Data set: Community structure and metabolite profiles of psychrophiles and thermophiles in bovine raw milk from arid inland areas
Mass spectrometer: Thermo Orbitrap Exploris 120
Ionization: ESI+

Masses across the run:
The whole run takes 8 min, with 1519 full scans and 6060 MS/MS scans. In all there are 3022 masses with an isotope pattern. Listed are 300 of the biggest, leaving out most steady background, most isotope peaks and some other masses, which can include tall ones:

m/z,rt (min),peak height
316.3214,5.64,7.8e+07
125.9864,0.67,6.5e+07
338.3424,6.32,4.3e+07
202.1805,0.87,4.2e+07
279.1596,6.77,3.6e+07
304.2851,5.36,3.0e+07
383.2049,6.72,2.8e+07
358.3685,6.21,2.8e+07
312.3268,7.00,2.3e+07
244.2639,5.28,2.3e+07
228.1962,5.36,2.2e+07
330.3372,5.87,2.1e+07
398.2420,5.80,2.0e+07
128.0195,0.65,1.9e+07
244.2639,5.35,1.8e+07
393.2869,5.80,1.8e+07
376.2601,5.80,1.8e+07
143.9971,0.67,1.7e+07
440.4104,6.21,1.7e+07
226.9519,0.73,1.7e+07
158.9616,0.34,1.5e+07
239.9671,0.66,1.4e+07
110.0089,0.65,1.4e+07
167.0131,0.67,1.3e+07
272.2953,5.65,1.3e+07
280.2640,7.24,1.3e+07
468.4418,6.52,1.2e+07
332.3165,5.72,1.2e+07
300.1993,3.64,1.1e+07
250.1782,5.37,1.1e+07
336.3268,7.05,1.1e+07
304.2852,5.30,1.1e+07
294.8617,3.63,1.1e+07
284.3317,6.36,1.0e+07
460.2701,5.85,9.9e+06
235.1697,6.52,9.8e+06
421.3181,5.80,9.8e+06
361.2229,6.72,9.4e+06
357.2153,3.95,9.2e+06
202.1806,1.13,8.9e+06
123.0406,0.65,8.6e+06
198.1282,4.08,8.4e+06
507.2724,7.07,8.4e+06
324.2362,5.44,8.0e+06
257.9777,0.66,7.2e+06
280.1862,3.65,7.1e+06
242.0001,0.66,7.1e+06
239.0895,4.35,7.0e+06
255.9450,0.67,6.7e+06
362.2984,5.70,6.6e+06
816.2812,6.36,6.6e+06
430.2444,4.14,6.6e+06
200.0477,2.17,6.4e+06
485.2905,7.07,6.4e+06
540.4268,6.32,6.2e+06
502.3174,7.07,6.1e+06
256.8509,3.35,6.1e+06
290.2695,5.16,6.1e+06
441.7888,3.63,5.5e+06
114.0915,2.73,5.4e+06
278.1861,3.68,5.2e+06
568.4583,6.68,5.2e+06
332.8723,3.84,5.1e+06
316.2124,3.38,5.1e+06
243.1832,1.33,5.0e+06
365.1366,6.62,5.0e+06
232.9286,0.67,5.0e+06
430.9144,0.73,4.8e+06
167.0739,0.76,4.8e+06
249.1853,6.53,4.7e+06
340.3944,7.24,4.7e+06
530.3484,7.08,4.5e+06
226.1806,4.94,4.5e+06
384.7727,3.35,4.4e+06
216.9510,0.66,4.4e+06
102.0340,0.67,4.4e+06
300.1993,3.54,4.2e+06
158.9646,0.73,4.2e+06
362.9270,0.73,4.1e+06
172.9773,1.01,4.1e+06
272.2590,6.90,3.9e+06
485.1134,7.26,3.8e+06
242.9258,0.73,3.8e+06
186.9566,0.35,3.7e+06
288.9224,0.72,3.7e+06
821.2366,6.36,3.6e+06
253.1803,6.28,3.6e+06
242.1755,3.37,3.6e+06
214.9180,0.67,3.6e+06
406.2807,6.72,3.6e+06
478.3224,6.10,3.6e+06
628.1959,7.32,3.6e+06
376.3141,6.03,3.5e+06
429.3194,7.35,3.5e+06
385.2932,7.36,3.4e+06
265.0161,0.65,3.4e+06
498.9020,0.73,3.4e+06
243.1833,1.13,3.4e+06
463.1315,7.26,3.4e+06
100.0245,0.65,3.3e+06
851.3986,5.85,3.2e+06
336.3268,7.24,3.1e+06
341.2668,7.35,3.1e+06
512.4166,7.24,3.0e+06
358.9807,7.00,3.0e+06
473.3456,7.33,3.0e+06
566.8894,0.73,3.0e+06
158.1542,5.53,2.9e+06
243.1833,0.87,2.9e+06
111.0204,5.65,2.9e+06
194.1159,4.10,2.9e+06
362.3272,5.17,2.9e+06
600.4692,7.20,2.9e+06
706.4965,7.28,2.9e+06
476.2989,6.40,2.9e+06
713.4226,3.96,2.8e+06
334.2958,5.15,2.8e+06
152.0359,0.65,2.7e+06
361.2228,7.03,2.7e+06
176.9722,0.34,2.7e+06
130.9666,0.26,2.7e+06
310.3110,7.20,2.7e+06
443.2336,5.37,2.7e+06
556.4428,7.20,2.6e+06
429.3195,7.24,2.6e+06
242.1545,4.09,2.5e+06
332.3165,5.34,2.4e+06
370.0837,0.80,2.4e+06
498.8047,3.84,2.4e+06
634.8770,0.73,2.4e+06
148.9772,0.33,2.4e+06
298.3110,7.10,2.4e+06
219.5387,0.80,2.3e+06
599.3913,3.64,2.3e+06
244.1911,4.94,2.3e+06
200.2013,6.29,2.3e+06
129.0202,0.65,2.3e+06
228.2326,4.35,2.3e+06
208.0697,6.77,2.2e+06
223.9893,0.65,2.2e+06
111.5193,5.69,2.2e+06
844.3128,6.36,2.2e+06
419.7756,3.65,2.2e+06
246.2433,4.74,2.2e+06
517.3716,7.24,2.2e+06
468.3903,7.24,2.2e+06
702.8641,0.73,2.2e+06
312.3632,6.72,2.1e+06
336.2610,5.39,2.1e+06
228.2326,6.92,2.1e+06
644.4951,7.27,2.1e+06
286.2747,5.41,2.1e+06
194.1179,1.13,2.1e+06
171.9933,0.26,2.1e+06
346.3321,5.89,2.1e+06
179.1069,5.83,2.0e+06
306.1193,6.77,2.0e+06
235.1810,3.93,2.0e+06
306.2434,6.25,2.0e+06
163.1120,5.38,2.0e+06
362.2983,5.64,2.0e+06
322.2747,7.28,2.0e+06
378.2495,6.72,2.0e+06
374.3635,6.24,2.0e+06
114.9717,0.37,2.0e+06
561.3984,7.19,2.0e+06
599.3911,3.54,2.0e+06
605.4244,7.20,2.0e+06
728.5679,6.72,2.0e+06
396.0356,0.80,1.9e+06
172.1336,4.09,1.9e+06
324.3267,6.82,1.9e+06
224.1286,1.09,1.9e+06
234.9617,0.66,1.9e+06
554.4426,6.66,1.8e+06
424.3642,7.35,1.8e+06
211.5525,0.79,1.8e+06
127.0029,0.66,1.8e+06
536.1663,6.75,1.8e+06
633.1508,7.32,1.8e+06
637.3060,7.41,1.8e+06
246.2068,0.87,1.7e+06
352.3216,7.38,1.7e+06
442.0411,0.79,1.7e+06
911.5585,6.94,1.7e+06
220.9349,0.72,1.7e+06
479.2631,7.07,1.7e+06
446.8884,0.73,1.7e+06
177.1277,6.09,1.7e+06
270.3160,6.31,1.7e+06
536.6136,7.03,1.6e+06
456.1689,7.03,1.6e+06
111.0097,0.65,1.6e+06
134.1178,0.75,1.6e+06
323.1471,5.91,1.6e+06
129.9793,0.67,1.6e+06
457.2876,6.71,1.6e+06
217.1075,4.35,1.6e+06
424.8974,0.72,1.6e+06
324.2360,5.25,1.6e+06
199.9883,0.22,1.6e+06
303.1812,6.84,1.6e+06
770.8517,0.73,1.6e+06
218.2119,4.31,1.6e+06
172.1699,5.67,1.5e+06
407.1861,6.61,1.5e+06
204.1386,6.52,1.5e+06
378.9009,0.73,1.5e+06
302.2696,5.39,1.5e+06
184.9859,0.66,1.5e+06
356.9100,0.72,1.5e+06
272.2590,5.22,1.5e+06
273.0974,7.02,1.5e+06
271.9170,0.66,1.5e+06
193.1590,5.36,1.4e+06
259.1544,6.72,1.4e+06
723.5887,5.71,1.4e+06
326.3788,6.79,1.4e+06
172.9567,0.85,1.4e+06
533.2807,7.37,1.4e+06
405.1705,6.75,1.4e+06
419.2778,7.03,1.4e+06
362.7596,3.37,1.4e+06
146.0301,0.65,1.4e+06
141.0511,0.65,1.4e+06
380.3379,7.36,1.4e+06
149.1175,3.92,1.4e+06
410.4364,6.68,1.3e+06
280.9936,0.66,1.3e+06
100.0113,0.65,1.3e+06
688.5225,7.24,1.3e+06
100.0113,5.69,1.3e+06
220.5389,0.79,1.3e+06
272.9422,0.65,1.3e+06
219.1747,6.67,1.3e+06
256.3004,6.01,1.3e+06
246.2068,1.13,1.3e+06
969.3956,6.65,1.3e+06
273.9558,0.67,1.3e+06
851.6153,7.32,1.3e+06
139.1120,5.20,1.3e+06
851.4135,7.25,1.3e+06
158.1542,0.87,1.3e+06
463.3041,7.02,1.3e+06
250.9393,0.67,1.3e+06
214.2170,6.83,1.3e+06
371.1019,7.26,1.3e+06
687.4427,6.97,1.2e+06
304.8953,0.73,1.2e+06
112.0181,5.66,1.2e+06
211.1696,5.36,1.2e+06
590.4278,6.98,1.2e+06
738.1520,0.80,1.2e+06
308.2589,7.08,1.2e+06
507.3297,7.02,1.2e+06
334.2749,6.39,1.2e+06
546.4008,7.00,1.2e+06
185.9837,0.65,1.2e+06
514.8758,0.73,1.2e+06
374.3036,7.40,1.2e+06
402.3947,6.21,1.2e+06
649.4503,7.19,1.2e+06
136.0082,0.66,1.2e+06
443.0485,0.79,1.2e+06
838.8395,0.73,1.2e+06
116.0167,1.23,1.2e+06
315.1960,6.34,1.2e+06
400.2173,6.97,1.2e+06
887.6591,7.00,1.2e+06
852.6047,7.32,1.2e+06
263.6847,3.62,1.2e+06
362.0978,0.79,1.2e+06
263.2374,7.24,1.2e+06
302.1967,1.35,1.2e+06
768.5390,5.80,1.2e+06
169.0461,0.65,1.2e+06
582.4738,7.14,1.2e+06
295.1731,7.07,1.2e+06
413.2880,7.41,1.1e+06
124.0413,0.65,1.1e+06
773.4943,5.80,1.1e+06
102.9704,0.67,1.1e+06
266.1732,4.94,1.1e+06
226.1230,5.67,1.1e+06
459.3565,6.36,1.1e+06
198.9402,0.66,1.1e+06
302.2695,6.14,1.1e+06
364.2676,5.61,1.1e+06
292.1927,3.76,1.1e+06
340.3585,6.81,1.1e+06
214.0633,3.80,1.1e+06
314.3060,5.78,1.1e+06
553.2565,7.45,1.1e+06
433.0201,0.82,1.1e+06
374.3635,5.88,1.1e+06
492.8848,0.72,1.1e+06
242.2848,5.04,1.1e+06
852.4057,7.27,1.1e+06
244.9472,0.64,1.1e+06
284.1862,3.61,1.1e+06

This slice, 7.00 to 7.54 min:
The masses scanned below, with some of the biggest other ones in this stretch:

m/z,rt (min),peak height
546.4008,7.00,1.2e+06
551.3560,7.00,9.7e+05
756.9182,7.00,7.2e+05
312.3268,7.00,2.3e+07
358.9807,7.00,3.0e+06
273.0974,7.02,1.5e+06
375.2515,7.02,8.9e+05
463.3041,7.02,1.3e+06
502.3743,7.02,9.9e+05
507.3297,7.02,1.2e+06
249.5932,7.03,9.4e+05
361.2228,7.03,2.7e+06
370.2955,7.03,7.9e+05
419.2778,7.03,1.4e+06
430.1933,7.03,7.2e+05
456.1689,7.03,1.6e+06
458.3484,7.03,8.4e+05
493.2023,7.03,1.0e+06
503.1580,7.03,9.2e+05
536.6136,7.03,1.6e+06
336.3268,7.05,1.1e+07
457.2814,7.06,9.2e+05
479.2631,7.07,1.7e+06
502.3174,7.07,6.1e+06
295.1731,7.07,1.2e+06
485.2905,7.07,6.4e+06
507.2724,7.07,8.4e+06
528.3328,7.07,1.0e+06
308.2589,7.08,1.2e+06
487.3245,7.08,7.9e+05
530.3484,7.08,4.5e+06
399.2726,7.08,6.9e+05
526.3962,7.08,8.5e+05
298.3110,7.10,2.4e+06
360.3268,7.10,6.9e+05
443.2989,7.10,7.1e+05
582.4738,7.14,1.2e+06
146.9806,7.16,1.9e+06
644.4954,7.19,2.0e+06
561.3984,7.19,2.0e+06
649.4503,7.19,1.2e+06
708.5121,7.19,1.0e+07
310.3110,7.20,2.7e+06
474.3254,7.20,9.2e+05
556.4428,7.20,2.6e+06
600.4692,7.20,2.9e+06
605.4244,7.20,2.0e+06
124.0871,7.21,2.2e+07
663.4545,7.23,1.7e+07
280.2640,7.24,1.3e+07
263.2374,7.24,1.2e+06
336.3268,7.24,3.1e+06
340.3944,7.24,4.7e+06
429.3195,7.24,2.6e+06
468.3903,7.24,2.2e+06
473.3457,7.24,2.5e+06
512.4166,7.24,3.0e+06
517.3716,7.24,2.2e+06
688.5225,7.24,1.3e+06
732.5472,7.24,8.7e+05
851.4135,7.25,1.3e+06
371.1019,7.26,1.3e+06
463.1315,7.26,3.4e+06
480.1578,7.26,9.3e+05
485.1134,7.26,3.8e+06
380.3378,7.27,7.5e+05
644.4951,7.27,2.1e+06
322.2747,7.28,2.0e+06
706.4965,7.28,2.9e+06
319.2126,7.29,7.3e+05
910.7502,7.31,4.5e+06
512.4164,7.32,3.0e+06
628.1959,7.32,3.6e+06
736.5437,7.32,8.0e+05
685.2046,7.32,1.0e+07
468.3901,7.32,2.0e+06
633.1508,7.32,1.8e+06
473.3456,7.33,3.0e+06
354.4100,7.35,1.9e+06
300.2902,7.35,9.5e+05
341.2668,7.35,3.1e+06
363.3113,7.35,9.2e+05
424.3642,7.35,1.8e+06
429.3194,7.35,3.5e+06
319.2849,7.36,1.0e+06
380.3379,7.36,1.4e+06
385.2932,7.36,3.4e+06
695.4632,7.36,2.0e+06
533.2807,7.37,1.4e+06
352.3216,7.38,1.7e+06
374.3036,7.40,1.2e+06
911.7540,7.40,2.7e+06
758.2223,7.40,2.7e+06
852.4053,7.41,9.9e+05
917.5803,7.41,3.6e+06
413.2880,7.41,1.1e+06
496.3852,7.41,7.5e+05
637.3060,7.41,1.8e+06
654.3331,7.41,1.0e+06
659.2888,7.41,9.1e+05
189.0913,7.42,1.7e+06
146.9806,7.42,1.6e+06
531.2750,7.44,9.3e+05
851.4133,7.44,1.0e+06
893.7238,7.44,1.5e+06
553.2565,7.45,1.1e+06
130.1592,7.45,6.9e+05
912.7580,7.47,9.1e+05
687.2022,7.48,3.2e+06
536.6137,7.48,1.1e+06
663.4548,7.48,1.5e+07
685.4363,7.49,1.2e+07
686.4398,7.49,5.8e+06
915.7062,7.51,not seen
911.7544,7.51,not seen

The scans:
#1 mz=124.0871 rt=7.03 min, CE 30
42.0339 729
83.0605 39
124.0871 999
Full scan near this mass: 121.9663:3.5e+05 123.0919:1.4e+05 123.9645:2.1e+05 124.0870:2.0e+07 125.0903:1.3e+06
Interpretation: Ion C6H10N3+, likely [M+H]+ of C6H9N3; structure open.
Possible structures for C6H9N3 [M+H]+ (probability):
43% 2,4,6-trimethyl-1,3,5-triazine, Cc1nc(C)nc(C)n1
10% 3,3'-Iminobispropanenitrile, N#CCCNCCC#N
3% 2,5-dimethylpyrimidin-4-amine, Cc1ncc(C)c(N)n1
44% not listed
Assigned peaks:
42.0339 C2H4N+ (C4H6N2 lost)
83.0605 C4H7N2+ (C2H3N lost)
124.0871 precursor

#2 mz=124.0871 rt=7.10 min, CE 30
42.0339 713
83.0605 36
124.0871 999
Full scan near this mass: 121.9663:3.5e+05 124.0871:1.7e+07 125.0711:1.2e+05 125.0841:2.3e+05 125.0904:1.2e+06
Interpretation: Ion C6H10N3+, likely [M+H]+ of C6H9N3; structure open.
Possible structures for C6H9N3 [M+H]+ (probability):
43% 2,4,6-trimethyl-1,3,5-triazine, Cc1nc(C)nc(C)n1
10% 3,3'-Iminobispropanenitrile, N#CCCNCCC#N
3% 2,5-dimethylpyrimidin-4-amine, Cc1ncc(C)c(N)n1
44% not listed
Assigned peaks:
42.0339 C2H4N+ (C4H6N2 lost)
83.0605 C4H7N2+ (C2H3N lost)
124.0871 precursor

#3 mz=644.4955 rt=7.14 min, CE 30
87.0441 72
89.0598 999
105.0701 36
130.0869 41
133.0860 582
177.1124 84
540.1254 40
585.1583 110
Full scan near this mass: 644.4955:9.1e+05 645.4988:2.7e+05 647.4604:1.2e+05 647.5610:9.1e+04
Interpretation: Ion C32H70NO11+, likely [M+NH4]+ of C32H66O11; structure open. Likely class: Organooxygen compounds.
Possible structures for C32H66O11 [M+NH4]+ (probability):
37% CCCCCCCCCCCCOCCOCCOCCOCCOCCOCCOCCOCCOCCOCCO
6% CC(C)CC(C)CC(CC(C)C)OCCOCCOCCOCCOCCOCCOCCOCCOCCOCCO
4% CCCCCCCCCCC(C)OCCOCCOCCOCCOCCOCCOCCOCCOCCOCCO (in silico)
53% not listed
Assigned peaks:
87.0441 C4H7O2+
89.0598 C4H9O2+
133.0860 C6H13O3+
177.1124 C8H17O4+

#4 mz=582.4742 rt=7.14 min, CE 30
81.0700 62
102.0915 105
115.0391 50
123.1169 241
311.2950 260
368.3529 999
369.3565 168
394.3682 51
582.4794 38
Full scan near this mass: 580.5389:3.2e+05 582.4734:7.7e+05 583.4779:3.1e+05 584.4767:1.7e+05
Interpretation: Composition C34H64NO6+; not identified further.
Assigned peaks:
81.0700 C6H9+
102.0915 C5H12NO+
115.0391 C5H7O3+
123.1169 C9H15+
311.2950 C20H39O2+
368.3529 C23H46NO2+
394.3682 C25H48NO2+
582.4794 precursor

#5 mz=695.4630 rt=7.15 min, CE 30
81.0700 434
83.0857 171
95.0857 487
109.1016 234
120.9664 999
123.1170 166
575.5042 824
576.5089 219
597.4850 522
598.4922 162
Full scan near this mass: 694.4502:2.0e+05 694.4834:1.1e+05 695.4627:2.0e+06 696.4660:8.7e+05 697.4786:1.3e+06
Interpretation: Composition C37H69NaO8P+; not identified further.

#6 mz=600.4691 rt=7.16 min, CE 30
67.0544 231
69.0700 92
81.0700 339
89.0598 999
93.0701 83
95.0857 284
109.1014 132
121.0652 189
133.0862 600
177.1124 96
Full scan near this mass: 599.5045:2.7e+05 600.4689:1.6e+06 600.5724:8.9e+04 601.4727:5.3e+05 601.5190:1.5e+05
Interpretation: [M+NH4]+ of C30H62O10; a weak lead is Polidocanol, CCCCCCCCCCCCOCCOCCOCCOCCOCCOCCOCCOCCOCCO or something close to it.
Assigned peaks:
67.0544 C5H7+
69.0700 C5H9+
81.0700 C6H9+
89.0598 C4H9O2+
93.0701 C7H9+
95.0857 C7H11+
109.1014 C8H13+
121.0652 C8H9O+
133.0862 C6H13O3+
177.1124 C8H17O4+

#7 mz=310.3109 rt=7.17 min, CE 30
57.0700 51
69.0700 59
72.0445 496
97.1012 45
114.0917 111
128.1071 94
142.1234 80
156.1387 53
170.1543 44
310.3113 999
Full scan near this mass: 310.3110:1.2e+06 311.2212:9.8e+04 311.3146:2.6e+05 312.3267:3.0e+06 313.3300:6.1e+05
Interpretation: Composition C20H40NO+; not identified further. Likely class: Fatty Acyls.
Assigned peaks:
57.0700 C4H9+
69.0700 C5H9+
72.0445 C3H6NO+
97.1012 C7H13+
114.0917 C6H12NO+
128.1071 C7H14NO+
142.1234 C8H16NO+
156.1387 C9H18NO+
170.1543 C10H20NO+
310.3113 precursor

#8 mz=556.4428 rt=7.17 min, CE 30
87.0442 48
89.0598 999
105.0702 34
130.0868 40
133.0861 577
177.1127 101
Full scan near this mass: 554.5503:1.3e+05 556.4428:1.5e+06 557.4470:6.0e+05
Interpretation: Likely Octaethylene glycol monododecyl ether, CCCCCCCCCCCCOCCOCCOCCOCCOCCOCCOCCOCCO or a close isomer (C28H58O9, [M+NH4]+). Likely class: Organooxygen compounds.
Assigned peaks:
87.0442 C4H7O2+
89.0598 C4H9O2+
133.0861 C6H13O3+
177.1127 C8H17O4+

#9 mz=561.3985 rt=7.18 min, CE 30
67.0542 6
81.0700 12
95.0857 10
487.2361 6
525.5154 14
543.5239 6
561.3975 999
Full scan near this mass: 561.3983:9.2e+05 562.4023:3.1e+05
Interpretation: Appears at about the same time as scan 8, and the two masses fit one molecule, C28H58O9, as [M+NH4]+ there and [M+Na]+ here. So this ion is probably C28H58NaO9+.
Assigned peaks:
67.0542 C5H7+
81.0700 C6H9+
95.0857 C7H11+
561.3975 precursor

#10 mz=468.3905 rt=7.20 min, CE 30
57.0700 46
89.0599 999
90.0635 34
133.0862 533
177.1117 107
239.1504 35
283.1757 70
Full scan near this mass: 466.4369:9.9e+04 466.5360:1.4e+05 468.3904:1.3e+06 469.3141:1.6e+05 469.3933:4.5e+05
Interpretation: [M+NH4]+ of C24H50O7; a weak lead is Hexaethylene glycol monododecyl ether, CCCCCCCCCCCCOCCOCCOCCOCCOCCOCCO or something close to it. Likely class: Organooxygen compounds.
Assigned peaks:
57.0700 C4H9+
283.1757 C12H27O7+

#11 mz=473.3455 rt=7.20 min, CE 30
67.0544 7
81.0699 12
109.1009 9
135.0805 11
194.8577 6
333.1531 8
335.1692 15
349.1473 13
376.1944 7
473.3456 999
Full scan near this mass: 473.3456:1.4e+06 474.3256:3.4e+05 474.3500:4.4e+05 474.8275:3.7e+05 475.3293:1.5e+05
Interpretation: Elutes with scan 10, and the two masses fit one molecule, C24H50O7, as [M+NH4]+ there and [M+Na]+ here. That would make the ion C24H50NaO7+.

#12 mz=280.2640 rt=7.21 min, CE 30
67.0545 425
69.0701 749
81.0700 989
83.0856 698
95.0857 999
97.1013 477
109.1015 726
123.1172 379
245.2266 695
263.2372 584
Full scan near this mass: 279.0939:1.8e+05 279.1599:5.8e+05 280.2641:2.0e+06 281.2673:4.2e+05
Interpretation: Tentatively the lipid FA 18:2 amide (C18H33NO, [M+H]+).
Assigned peaks:
67.0545 C5H7+
69.0701 C5H9+
81.0700 C6H9+
83.0856 C6H11+
95.0857 C7H11+
97.1013 C7H13+
109.1015 C8H13+
123.1172 C9H15+
245.2266 C18H29+ (H2O + NH3 lost)
263.2372 C18H31O+ (NH3 lost)

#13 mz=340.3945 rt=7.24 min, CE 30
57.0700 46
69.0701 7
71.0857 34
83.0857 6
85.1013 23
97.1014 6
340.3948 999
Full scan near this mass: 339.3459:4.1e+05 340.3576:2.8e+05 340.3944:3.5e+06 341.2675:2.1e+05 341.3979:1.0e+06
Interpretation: Composition C23H50N+; not identified further. Likely class: Organonitrogen compounds. This scan alone may not settle the call.
Assigned peaks:
57.0700 C4H9+
69.0701 C5H9+
71.0857 C5H11+
83.0857 C6H11+
85.1013 C6H13+
97.1014 C7H13+
340.3948 precursor

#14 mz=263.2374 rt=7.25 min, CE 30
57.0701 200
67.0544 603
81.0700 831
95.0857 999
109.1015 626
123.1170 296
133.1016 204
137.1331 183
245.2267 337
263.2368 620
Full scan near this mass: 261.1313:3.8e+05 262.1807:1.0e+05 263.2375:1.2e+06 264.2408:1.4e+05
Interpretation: Comes out with scan 12, and together they fit one molecule, C18H33NO, as [M+H]+ there and [M+H-NH3]+ here. The ion is then C18H31O+.
Assigned peaks:
57.0701 C4H9+
67.0544 C5H7+
81.0700 C6H9+
95.0857 C7H11+
109.1015 C8H13+
123.1170 C9H15+
133.1016 C10H13+
137.1331 C10H17+
245.2267 C18H29+ (H2O lost)
263.2368 precursor

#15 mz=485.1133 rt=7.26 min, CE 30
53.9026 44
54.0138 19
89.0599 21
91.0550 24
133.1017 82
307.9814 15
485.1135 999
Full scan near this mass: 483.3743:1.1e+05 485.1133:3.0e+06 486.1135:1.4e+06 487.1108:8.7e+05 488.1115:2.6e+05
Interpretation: Composition C23H21F3N2NaO3S+; not identified further. This ion alone may not settle the call.

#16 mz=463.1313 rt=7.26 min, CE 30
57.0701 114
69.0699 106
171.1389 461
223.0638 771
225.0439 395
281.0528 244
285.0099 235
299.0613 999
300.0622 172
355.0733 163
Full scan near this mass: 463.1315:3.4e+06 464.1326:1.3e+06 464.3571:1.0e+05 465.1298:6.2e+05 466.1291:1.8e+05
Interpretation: Comes out with scan 15, and together they fit one molecule, C23H21F3N2O3S, as [M+Na]+ there and [M+H]+ here. From this scan alone: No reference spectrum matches. Formula: undetermined. Low-mass fragments fit 69.0699 C5H9+, 57.0701 C4H9+.

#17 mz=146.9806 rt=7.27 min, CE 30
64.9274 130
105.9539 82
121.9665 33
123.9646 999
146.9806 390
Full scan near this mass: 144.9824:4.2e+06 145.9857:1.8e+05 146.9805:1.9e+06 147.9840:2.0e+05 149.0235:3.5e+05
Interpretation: Likely magnesium adduct ion: MgC2H4N2O2Cl+.

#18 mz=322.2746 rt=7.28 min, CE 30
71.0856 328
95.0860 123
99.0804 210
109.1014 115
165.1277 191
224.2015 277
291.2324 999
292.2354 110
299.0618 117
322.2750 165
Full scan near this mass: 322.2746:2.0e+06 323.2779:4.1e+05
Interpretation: Ion C20H36NO2+, likely [M+H]+ of C20H35NO2; structure open. Likely class: Fatty Acyls.
Possible structures for C20H35NO2 [M+H]+ (probability):
10% CCCCCc1cc(C)c(CCCCCCCCC(=O)NC)o1 (in silico)
90% not listed
Assigned peaks:
71.0856 C5H11+
95.0860 C7H11+
99.0804 C6H11O+
109.1014 C8H13+
165.1277 C11H17O+
224.2015 C14H26NO+ (C6H10O lost)
291.2324 C19H31O2+ (CH5N lost)
322.2750 precursor

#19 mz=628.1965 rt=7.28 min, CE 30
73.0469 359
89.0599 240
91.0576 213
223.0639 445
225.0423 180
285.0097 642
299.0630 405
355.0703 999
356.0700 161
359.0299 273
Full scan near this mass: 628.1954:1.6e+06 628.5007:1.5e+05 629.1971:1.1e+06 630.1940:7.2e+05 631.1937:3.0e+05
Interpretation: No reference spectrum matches. Formula: undetermined. Low-mass fragments fit 89.0599 C4H9O2+.

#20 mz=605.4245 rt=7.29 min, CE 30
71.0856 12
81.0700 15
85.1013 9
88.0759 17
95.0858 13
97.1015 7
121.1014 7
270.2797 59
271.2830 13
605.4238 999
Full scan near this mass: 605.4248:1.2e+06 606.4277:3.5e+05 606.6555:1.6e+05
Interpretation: Comes out with scan 6, and together they fit one molecule, C30H62O10, as [M+NH4]+ there and [M+Na]+ here. The ion is then C30H62NaO10+.

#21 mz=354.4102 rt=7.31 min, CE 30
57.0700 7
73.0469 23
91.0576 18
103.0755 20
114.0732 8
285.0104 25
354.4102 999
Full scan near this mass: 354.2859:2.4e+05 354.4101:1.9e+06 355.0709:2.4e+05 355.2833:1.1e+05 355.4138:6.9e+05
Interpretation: Reads as siloxane background ion.

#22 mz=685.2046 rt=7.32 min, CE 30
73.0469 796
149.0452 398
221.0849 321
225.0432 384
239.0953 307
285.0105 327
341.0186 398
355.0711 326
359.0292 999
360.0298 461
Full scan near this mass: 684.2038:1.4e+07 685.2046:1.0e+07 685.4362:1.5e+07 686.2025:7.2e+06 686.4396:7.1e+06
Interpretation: Reads as siloxane background ion. The spectrum may be mixed.

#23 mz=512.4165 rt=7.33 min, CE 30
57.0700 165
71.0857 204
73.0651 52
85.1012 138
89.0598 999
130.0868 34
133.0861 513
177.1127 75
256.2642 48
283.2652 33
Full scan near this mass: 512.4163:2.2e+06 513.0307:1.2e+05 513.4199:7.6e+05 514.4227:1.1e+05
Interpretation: [M+NH4]+ of C26H54O8; a weak lead is Dodecylheptaglycol, CCCCCCCCCCCCOCCOCCOCCOCCOCCOCCOCCO or something close to it. Likely class: Organooxygen compounds.
Assigned peaks:
57.0700 C4H9+
71.0857 C5H11+
73.0651 C4H9O+
85.1012 C6H13+
89.0598 C4H9O2+
133.0861 C6H13O3+
177.1127 C8H17O4+
256.2642 C16H34NO+

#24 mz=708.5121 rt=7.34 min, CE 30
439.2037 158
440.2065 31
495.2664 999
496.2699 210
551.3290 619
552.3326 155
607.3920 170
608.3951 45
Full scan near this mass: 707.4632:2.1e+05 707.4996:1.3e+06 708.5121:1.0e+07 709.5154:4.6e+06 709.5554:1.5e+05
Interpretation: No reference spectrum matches. Tentative formulas, best first: C44H71NO4P+ 0.27.

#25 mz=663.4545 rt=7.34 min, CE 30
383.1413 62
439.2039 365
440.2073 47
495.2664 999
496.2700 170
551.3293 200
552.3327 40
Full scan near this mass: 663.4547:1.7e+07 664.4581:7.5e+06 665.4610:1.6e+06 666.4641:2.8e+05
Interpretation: [M+H]+ of C42H63O4P, probably Tris(2,4-di-tert-butylphenyl)phosphate, CC(C)(C)c1ccc(OP(=O)(Oc2ccc(C(C)(C)C)cc2C(C)(C)C)Oc2ccc(C(C)(C)C)cc2C(C)(C)C)c(C(C)(C)C)c1. Likely class: Organic phosphoric acids and derivatives.
Possible structures for C42H63O4P [M+H]+ (probability):
83% Tris(2,4-di-tert-butylphenyl)phosphate, CC(C)(C)c1ccc(OP(=O)(Oc2ccc(C(C)(C)C)cc2C(C)(C)C)Oc2ccc(C(C)(C)C)cc2C(C)(C)C)c(C(C)(C)C)c1
17% not listed
Assigned peaks:
383.1413 C22H24O4P+
439.2039 C26H32O4P+
495.2664 C30H40O4P+
551.3293 C34H48O4P+

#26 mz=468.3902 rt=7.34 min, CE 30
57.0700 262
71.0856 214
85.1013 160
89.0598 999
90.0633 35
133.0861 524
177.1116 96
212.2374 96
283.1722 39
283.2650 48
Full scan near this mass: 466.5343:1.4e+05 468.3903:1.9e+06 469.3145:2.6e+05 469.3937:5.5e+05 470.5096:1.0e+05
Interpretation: [M+NH4]+ of C24H50O7; a weak lead is Hexaethylene glycol monododecyl ether, CCCCCCCCCCCCOCCOCCOCCOCCOCCOCCO or something close to it. Likely class: Organooxygen compounds.
Assigned peaks:
57.0700 C4H9+
71.0856 C5H11+
85.1013 C6H13+
212.2374 C14H30N+

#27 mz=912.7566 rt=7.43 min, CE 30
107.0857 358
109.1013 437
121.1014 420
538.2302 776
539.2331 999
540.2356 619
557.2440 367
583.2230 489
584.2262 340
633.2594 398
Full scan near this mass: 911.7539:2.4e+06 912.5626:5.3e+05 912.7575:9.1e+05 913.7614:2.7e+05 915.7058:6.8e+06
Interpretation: Composition C57H100NO7+; not identified further. What was isolated is the M+2 isotope of that ion.

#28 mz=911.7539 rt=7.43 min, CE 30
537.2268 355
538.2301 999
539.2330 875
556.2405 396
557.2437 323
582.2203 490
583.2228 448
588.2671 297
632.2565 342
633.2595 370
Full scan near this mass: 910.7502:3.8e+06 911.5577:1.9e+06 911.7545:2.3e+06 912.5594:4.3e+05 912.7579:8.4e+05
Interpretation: Composition C57H100NO7+; not identified further. What was isolated is the M+1 isotope of that ion.

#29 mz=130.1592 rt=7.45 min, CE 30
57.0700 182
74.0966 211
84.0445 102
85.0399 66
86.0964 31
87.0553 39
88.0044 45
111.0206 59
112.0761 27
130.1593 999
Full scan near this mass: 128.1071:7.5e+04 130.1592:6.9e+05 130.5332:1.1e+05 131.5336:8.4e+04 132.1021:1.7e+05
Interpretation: Composition C8H20N+; not identified further. Likely class: Organonitrogen compounds.
Assigned peaks:
57.0700 C4H9+ (C4H11N lost)
74.0966 C4H12N+ (C4H8 lost)
86.0964 C5H12N+ (C3H8 lost)
130.1593 precursor

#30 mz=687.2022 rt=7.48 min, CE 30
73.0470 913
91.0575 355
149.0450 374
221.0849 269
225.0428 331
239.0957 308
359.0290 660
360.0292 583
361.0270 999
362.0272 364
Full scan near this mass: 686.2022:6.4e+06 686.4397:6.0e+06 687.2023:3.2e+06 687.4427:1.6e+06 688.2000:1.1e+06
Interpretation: Reads as siloxane background ion. The spectrum may be mixed.

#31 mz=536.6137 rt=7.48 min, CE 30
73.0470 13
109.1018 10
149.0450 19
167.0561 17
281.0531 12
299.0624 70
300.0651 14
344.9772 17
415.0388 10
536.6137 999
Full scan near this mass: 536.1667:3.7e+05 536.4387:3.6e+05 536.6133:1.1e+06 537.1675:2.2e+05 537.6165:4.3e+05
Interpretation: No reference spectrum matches. Formula: undetermined. Low-mass fragments fit 149.0450 C5H9O5+, 109.1018 C8H13+.

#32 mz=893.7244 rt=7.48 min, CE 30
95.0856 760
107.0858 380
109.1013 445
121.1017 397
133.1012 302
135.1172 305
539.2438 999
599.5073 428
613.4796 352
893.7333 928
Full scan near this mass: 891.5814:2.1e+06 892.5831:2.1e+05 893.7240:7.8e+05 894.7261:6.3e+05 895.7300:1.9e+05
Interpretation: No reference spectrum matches. Formula: undetermined. Low-mass fragments fit 135.1172 C10H15+, 133.1012 C10H13+, 121.1017 C9H13+, 109.1013 C8H13+, 107.0858 C8H11+, 95.0856 C7H11+.

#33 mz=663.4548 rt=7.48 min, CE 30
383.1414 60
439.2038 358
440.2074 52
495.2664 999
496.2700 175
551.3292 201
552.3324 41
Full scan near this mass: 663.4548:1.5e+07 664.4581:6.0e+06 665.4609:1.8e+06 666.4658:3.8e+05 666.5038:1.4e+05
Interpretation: [M+H]+ of C42H63O4P, probably Tris(2,4-di-tert-butylphenyl)phosphate, CC(C)(C)c1ccc(OP(=O)(Oc2ccc(C(C)(C)C)cc2C(C)(C)C)Oc2ccc(C(C)(C)C)cc2C(C)(C)C)c(C(C)(C)C)c1. Likely class: Organic phosphoric acids and derivatives.
Possible structures for C42H63O4P [M+H]+ (probability):
83% Tris(2,4-di-tert-butylphenyl)phosphate, CC(C)(C)c1ccc(OP(=O)(Oc2ccc(C(C)(C)C)cc2C(C)(C)C)Oc2ccc(C(C)(C)C)cc2C(C)(C)C)c(C(C)(C)C)c1
17% not listed
Assigned peaks:
383.1414 C22H24O4P+
439.2038 C26H32O4P+
495.2664 C30H40O4P+
551.3292 C34H48O4P+

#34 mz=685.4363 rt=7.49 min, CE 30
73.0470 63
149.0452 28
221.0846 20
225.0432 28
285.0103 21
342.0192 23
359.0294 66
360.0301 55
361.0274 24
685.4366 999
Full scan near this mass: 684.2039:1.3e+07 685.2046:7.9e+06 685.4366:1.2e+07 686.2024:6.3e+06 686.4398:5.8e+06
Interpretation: Reads as siloxane background ion. The spectrum may be mixed.

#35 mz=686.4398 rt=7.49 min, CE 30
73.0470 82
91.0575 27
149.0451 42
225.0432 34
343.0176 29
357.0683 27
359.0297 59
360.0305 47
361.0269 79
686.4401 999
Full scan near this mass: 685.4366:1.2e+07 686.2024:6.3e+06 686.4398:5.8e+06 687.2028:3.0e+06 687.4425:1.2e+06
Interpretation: Reads as siloxane background ion. The spectrum may be mixed.

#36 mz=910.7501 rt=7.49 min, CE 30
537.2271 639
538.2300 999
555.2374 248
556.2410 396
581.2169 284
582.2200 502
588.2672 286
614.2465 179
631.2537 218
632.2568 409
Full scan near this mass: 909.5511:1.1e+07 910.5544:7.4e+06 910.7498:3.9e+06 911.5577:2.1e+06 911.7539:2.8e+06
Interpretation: Composition C57H100NO7+; not identified further. This scan alone may not settle the call. Some main peaks are unassigned, so the spectrum may be mixed. The spectrum may be mixed.

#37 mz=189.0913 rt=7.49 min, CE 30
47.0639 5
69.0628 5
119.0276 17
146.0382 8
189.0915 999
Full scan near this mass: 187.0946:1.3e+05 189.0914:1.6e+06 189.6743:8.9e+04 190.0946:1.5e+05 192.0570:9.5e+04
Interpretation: Best ion formula, uncertain: C12H13O2+.

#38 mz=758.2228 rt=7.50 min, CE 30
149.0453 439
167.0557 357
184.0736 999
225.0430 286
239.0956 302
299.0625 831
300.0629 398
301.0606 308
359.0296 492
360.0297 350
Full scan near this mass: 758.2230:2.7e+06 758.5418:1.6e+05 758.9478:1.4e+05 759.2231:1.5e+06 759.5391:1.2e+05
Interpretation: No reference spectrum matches. Formula: undetermined.

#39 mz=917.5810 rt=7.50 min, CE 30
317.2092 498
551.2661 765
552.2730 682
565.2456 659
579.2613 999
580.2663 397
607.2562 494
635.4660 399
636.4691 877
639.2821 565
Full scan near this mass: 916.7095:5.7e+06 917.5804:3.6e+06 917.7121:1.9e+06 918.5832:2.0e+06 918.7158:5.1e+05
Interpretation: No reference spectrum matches. Formula: undetermined.

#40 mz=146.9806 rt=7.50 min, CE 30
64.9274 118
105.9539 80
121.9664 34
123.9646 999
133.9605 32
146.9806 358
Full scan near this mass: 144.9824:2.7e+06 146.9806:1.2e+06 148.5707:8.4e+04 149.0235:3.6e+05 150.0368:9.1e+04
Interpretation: Likely magnesium adduct ion: MgC2H4N2O2Cl+.

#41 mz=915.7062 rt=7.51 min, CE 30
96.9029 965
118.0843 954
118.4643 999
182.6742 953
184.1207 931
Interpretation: Best ion formula, uncertain: C57H96NaO7+. This scan alone may not settle the call. Some main peaks are unassigned, so the spectrum may be mixed.

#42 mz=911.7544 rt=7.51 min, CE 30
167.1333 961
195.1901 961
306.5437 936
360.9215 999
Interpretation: Best ion formula, uncertain: C57H100NO7+. What was isolated is the M+1 isotope of that ion.

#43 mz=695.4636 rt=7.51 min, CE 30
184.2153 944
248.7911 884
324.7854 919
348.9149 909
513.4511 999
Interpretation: Composition C37H69NaO8P+; not identified further. This scan alone may not settle the call. Some main peaks are unassigned, so the spectrum may be mixed.

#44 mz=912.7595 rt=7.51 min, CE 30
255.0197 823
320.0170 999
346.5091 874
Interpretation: Best ion formula, uncertain: C57H100NO7+. What was isolated is the M+2 isotope of that ion.

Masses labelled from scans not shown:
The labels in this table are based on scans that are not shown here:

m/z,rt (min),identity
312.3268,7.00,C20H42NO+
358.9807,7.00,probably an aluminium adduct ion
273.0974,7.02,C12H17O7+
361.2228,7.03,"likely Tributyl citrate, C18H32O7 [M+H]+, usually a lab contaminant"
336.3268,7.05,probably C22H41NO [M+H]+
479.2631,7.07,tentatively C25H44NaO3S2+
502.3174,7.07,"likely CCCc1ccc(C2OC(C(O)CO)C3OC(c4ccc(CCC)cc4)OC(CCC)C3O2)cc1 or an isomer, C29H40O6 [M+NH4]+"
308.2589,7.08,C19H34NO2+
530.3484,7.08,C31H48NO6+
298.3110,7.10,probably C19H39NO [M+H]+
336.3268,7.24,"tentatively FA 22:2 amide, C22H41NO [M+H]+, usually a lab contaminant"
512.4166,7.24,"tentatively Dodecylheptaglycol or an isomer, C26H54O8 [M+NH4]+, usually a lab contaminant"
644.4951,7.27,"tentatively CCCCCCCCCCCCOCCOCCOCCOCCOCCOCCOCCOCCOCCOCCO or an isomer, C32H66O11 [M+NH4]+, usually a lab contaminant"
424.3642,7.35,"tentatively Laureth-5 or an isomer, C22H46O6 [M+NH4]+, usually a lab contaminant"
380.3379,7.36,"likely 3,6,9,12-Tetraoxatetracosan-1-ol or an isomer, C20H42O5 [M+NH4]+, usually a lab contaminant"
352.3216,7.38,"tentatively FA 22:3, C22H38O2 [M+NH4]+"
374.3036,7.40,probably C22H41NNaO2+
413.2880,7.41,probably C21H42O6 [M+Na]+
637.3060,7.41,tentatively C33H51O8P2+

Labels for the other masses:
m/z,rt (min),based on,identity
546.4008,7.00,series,"probably a PEG-type polymer or detergent, one of a series with steps of C2H4O"
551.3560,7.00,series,"probably a PEG-type polymer or detergent, one of a series with steps of C2H4O"
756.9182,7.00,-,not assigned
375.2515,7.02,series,"probably a PEG-type polymer or detergent, one of a series with steps of C2H4O"
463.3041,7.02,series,"probably a PEG-type polymer or detergent, one of a series with steps of C2H4O"
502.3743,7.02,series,"probably a PEG-type polymer or detergent, one of a series with steps of C2H4O"
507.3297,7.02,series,"probably a PEG-type polymer or detergent, one of a series with steps of C2H4O"
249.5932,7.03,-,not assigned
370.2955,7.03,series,"probably a PEG-type polymer or detergent, one of a series with steps of C2H4O"
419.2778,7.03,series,"probably a PEG-type polymer or detergent, one of a series with steps of C2H4O"
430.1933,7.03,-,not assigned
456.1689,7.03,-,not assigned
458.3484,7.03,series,"probably a PEG-type polymer or detergent, one of a series with steps of C2H4O"
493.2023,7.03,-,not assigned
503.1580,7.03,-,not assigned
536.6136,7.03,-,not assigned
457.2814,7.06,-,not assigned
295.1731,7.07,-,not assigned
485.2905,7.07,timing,probably [M+H]+ of the molecule that gives 502.3174 (C29H40O6)
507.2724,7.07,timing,probably [M+Na]+ of the molecule that gives 502.3174 (C29H40O6)
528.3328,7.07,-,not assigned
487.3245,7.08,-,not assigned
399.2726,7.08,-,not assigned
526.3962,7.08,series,"probably a PEG-type polymer or detergent, one of a series with steps of C2H4O"
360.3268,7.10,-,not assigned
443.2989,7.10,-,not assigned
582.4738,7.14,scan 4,C34H64NO6+
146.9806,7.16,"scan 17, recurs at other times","probably a magnesium adduct ion (perhaps background, or a peak's tail)"
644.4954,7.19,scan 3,probably C32H66O11 [M+NH4]+
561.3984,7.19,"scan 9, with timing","probably [M+Na]+ of the molecule that gives 556.4428 (likely Octaethylene glycol monododecyl ether or an isomer), usually a lab contaminant"
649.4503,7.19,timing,probably [M+Na]+ of the molecule that gives 644.4954 (C32H66O11)
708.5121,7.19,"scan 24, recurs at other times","not assigned (perhaps background, or a peak's tail)"
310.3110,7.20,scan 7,C20H40NO+
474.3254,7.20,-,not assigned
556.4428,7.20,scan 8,"likely Octaethylene glycol monododecyl ether or an isomer, C28H58O9 [M+NH4]+, usually a lab contaminant"
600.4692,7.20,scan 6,"tentatively Polidocanol or an isomer, C30H62O10 [M+NH4]+, usually a lab contaminant"
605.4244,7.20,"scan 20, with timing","probably [M+Na]+ of the molecule that gives 600.4692 (tentatively Polidocanol or an isomer), usually a lab contaminant"
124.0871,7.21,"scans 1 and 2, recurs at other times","probably C6H9N3 [M+H]+ (perhaps background, or a peak's tail)"
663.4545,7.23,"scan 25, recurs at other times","likely Tris(2,4-di-tert-butylphenyl)phosphate, C42H63O4P [M+H]+, usually a lab contaminant (perhaps background, or a peak's tail)"
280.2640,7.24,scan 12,"tentatively FA 18:2 amide, C18H33NO [M+H]+"
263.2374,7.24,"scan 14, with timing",probably [M+H-NH3]+ of the molecule that gives 280.2640 (tentatively FA 18:2 amide)
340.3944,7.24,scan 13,probably C23H50N+
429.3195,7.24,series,"probably a PEG-type polymer or detergent, one of a series with steps of C2H4O"
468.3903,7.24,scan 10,"tentatively Hexaethylene glycol monododecyl ether or an isomer, C24H50O7 [M+NH4]+, usually a lab contaminant"
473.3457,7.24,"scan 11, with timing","probably [M+Na]+ of the molecule that gives 468.3903 (tentatively Hexaethylene glycol monododecyl ether or an isomer), usually a lab contaminant"
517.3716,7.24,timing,"probably [M+Na]+ of the molecule that gives 512.4166 (tentatively Dodecylheptaglycol or an isomer), usually a lab contaminant"
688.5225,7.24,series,"probably a PEG-type polymer or detergent, one of a series with steps of C2H4O"
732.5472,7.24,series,"probably a PEG-type polymer or detergent, one of a series with steps of C2H4O"
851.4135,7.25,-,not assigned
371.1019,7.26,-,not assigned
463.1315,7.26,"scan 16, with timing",probably [M+H]+ of the molecule that gives 485.1134 (C23H21F3N2O3S)
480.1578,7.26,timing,probably [M+NH4]+ of the molecule that gives 485.1134 (C23H21F3N2O3S)
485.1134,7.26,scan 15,"probably C23H21F3N2NaO3S+, which with 463.1315 and 480.1578 fits [M+Na]+ of C23H21F3N2O3S"
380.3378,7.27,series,"probably a PEG-type polymer or detergent, one of a series with steps of C2H4O"
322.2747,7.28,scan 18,probably C20H35NO2 [M+H]+
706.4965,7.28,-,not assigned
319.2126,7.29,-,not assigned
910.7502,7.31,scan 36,probably C57H100NO7+ (the spectrum may be mixed)
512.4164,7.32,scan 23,"tentatively Dodecylheptaglycol or an isomer, C26H54O8 [M+NH4]+, usually a lab contaminant"
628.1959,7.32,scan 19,not assigned
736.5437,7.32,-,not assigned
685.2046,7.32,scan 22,probably a siloxane background ion
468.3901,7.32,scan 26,"tentatively Hexaethylene glycol monododecyl ether or an isomer, C24H50O7 [M+NH4]+, usually a lab contaminant"
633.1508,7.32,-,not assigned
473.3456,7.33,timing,"probably [M+Na]+ of the molecule that gives 468.3901 (tentatively Hexaethylene glycol monododecyl ether or an isomer), usually a lab contaminant"
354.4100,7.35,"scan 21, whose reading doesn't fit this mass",not assigned
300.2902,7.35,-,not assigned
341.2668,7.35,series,"probably a PEG-type polymer or detergent, one of a series with steps of C2H4O"
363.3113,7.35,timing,"probably [M+H]+ of the molecule that gives 380.3379 (likely 3,6,9,12-Tetraoxatetracosan-1-ol or an isomer), usually a lab contaminant"
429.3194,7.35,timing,"probably [M+Na]+ of the molecule that gives 424.3642 (tentatively Laureth-5 or an isomer), usually a lab contaminant"
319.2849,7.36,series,"probably a PEG-type polymer or detergent, one of a series with steps of C2H4O"
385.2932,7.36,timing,"probably [M+Na]+ of the molecule that gives 380.3379 (likely 3,6,9,12-Tetraoxatetracosan-1-ol or an isomer), usually a lab contaminant"
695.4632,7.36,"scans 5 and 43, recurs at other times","probably C37H69NaO8P+ (perhaps background, or a peak's tail)"
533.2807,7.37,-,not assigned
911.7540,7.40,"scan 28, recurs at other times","perhaps an isotope peak of C57H100NO7+ (perhaps background, or a peak's tail)"
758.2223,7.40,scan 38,not assigned
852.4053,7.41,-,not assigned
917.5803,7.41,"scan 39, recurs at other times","not assigned (perhaps background, or a peak's tail)"
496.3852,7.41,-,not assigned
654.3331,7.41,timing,probably [M+NH4]+ of the molecule that gives 637.3060 (tentatively C33H50O8P2)
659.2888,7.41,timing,probably [M+Na]+ of the molecule that gives 637.3060 (tentatively C33H50O8P2)
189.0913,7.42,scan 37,tentatively C12H13O2+
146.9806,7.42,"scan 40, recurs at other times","probably a magnesium adduct ion (perhaps background, or a peak's tail)"
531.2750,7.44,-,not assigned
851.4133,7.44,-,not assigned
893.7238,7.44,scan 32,not assigned
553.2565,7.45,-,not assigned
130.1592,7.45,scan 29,C8H20N+
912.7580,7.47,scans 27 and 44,perhaps an isotope peak of C57H100NO7+
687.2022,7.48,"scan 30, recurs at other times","probably a siloxane background ion (perhaps background, or a peak's tail)"
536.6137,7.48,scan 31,not assigned
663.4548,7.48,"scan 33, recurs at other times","likely Tris(2,4-di-tert-butylphenyl)phosphate, C42H63O4P [M+H]+, usually a lab contaminant (perhaps background, or a peak's tail)"
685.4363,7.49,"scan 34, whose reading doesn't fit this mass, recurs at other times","not assigned (perhaps background, or a peak's tail)"
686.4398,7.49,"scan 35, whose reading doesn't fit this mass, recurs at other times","not assigned (perhaps background, or a peak's tail)"
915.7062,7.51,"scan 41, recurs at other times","tentatively C57H96NaO7+ (the spectrum may be mixed) (not in the survey scan, so doubtful) (perhaps background, or a peak's tail)"
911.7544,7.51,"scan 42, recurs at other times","perhaps an isotope peak of C57H100NO7+ (not in the survey scan, so doubtful) (perhaps background, or a peak's tail)"

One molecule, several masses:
- At 7.07 min, 3 masses probably come from one molecule, likely CCCc1ccc(C2OC(C(O)CO)C3OC(c4ccc(CCC)cc4)OC(CCC)C3O2)cc1 or an isomer (C29H40O6): 502.3174 [M+NH4]+, 485.2905 [M+H]+ and 507.2724 [M+Na]+.
- At 7.19 min, 2 masses probably come from one molecule, C32H66O11: 644.4954 [M+NH4]+ and 649.4503 [M+Na]+.
- At 7.20 min, 2 masses probably come from one molecule, likely Octaethylene glycol monododecyl ether or an isomer (C28H58O9), usually a lab contaminant: 556.4428 [M+NH4]+ and 561.3984 [M+Na]+.
- At 7.20 min, 2 masses probably come from one molecule, tentatively Polidocanol or an isomer (C30H62O10), usually a lab contaminant: 600.4692 [M+NH4]+ and 605.4244 [M+Na]+.
- At 7.24 min, 2 masses probably come from one molecule, tentatively FA 18:2 amide (C18H33NO): 280.2640 [M+H]+ and 263.2374 [M+H-NH3]+.
- At 7.24 min, 2 masses probably come from one molecule, tentatively Hexaethylene glycol monododecyl ether or an isomer (C24H50O7), usually a lab contaminant: 468.3903 [M+NH4]+ and 473.3457 [M+Na]+.
- At 7.24 min, 2 masses probably come from one molecule, tentatively Dodecylheptaglycol or an isomer (C26H54O8), usually a lab contaminant: 512.4166 [M+NH4]+ and 517.3716 [M+Na]+.
- At 7.26 min, 3 masses probably come from one molecule, C23H21F3N2O3S: 485.1134 [M+Na]+, 463.1315 [M+H]+ and 480.1578 [M+NH4]+.
- At 7.32 min, 2 masses probably come from one molecule, tentatively Hexaethylene glycol monododecyl ether or an isomer (C24H50O7), usually a lab contaminant: 468.3901 [M+NH4]+ and 473.3456 [M+Na]+.
- At 7.35 min, 2 masses probably come from one molecule, tentatively Laureth-5 or an isomer (C22H46O6), usually a lab contaminant: 424.3642 [M+NH4]+ and 429.3194 [M+Na]+.
- At 7.36 min, 3 masses probably come from one molecule, likely 3,6,9,12-Tetraoxatetracosan-1-ol or an isomer (C20H42O5), usually a lab contaminant: 380.3379 [M+NH4]+, 363.3113 [M+H]+ and 385.2932 [M+Na]+.
- At 7.41 min, 3 masses probably come from one molecule, C33H50O8P2: 637.3060 [M+H]+, 659.2888 [M+Na]+ and 654.3331 [M+NH4]+.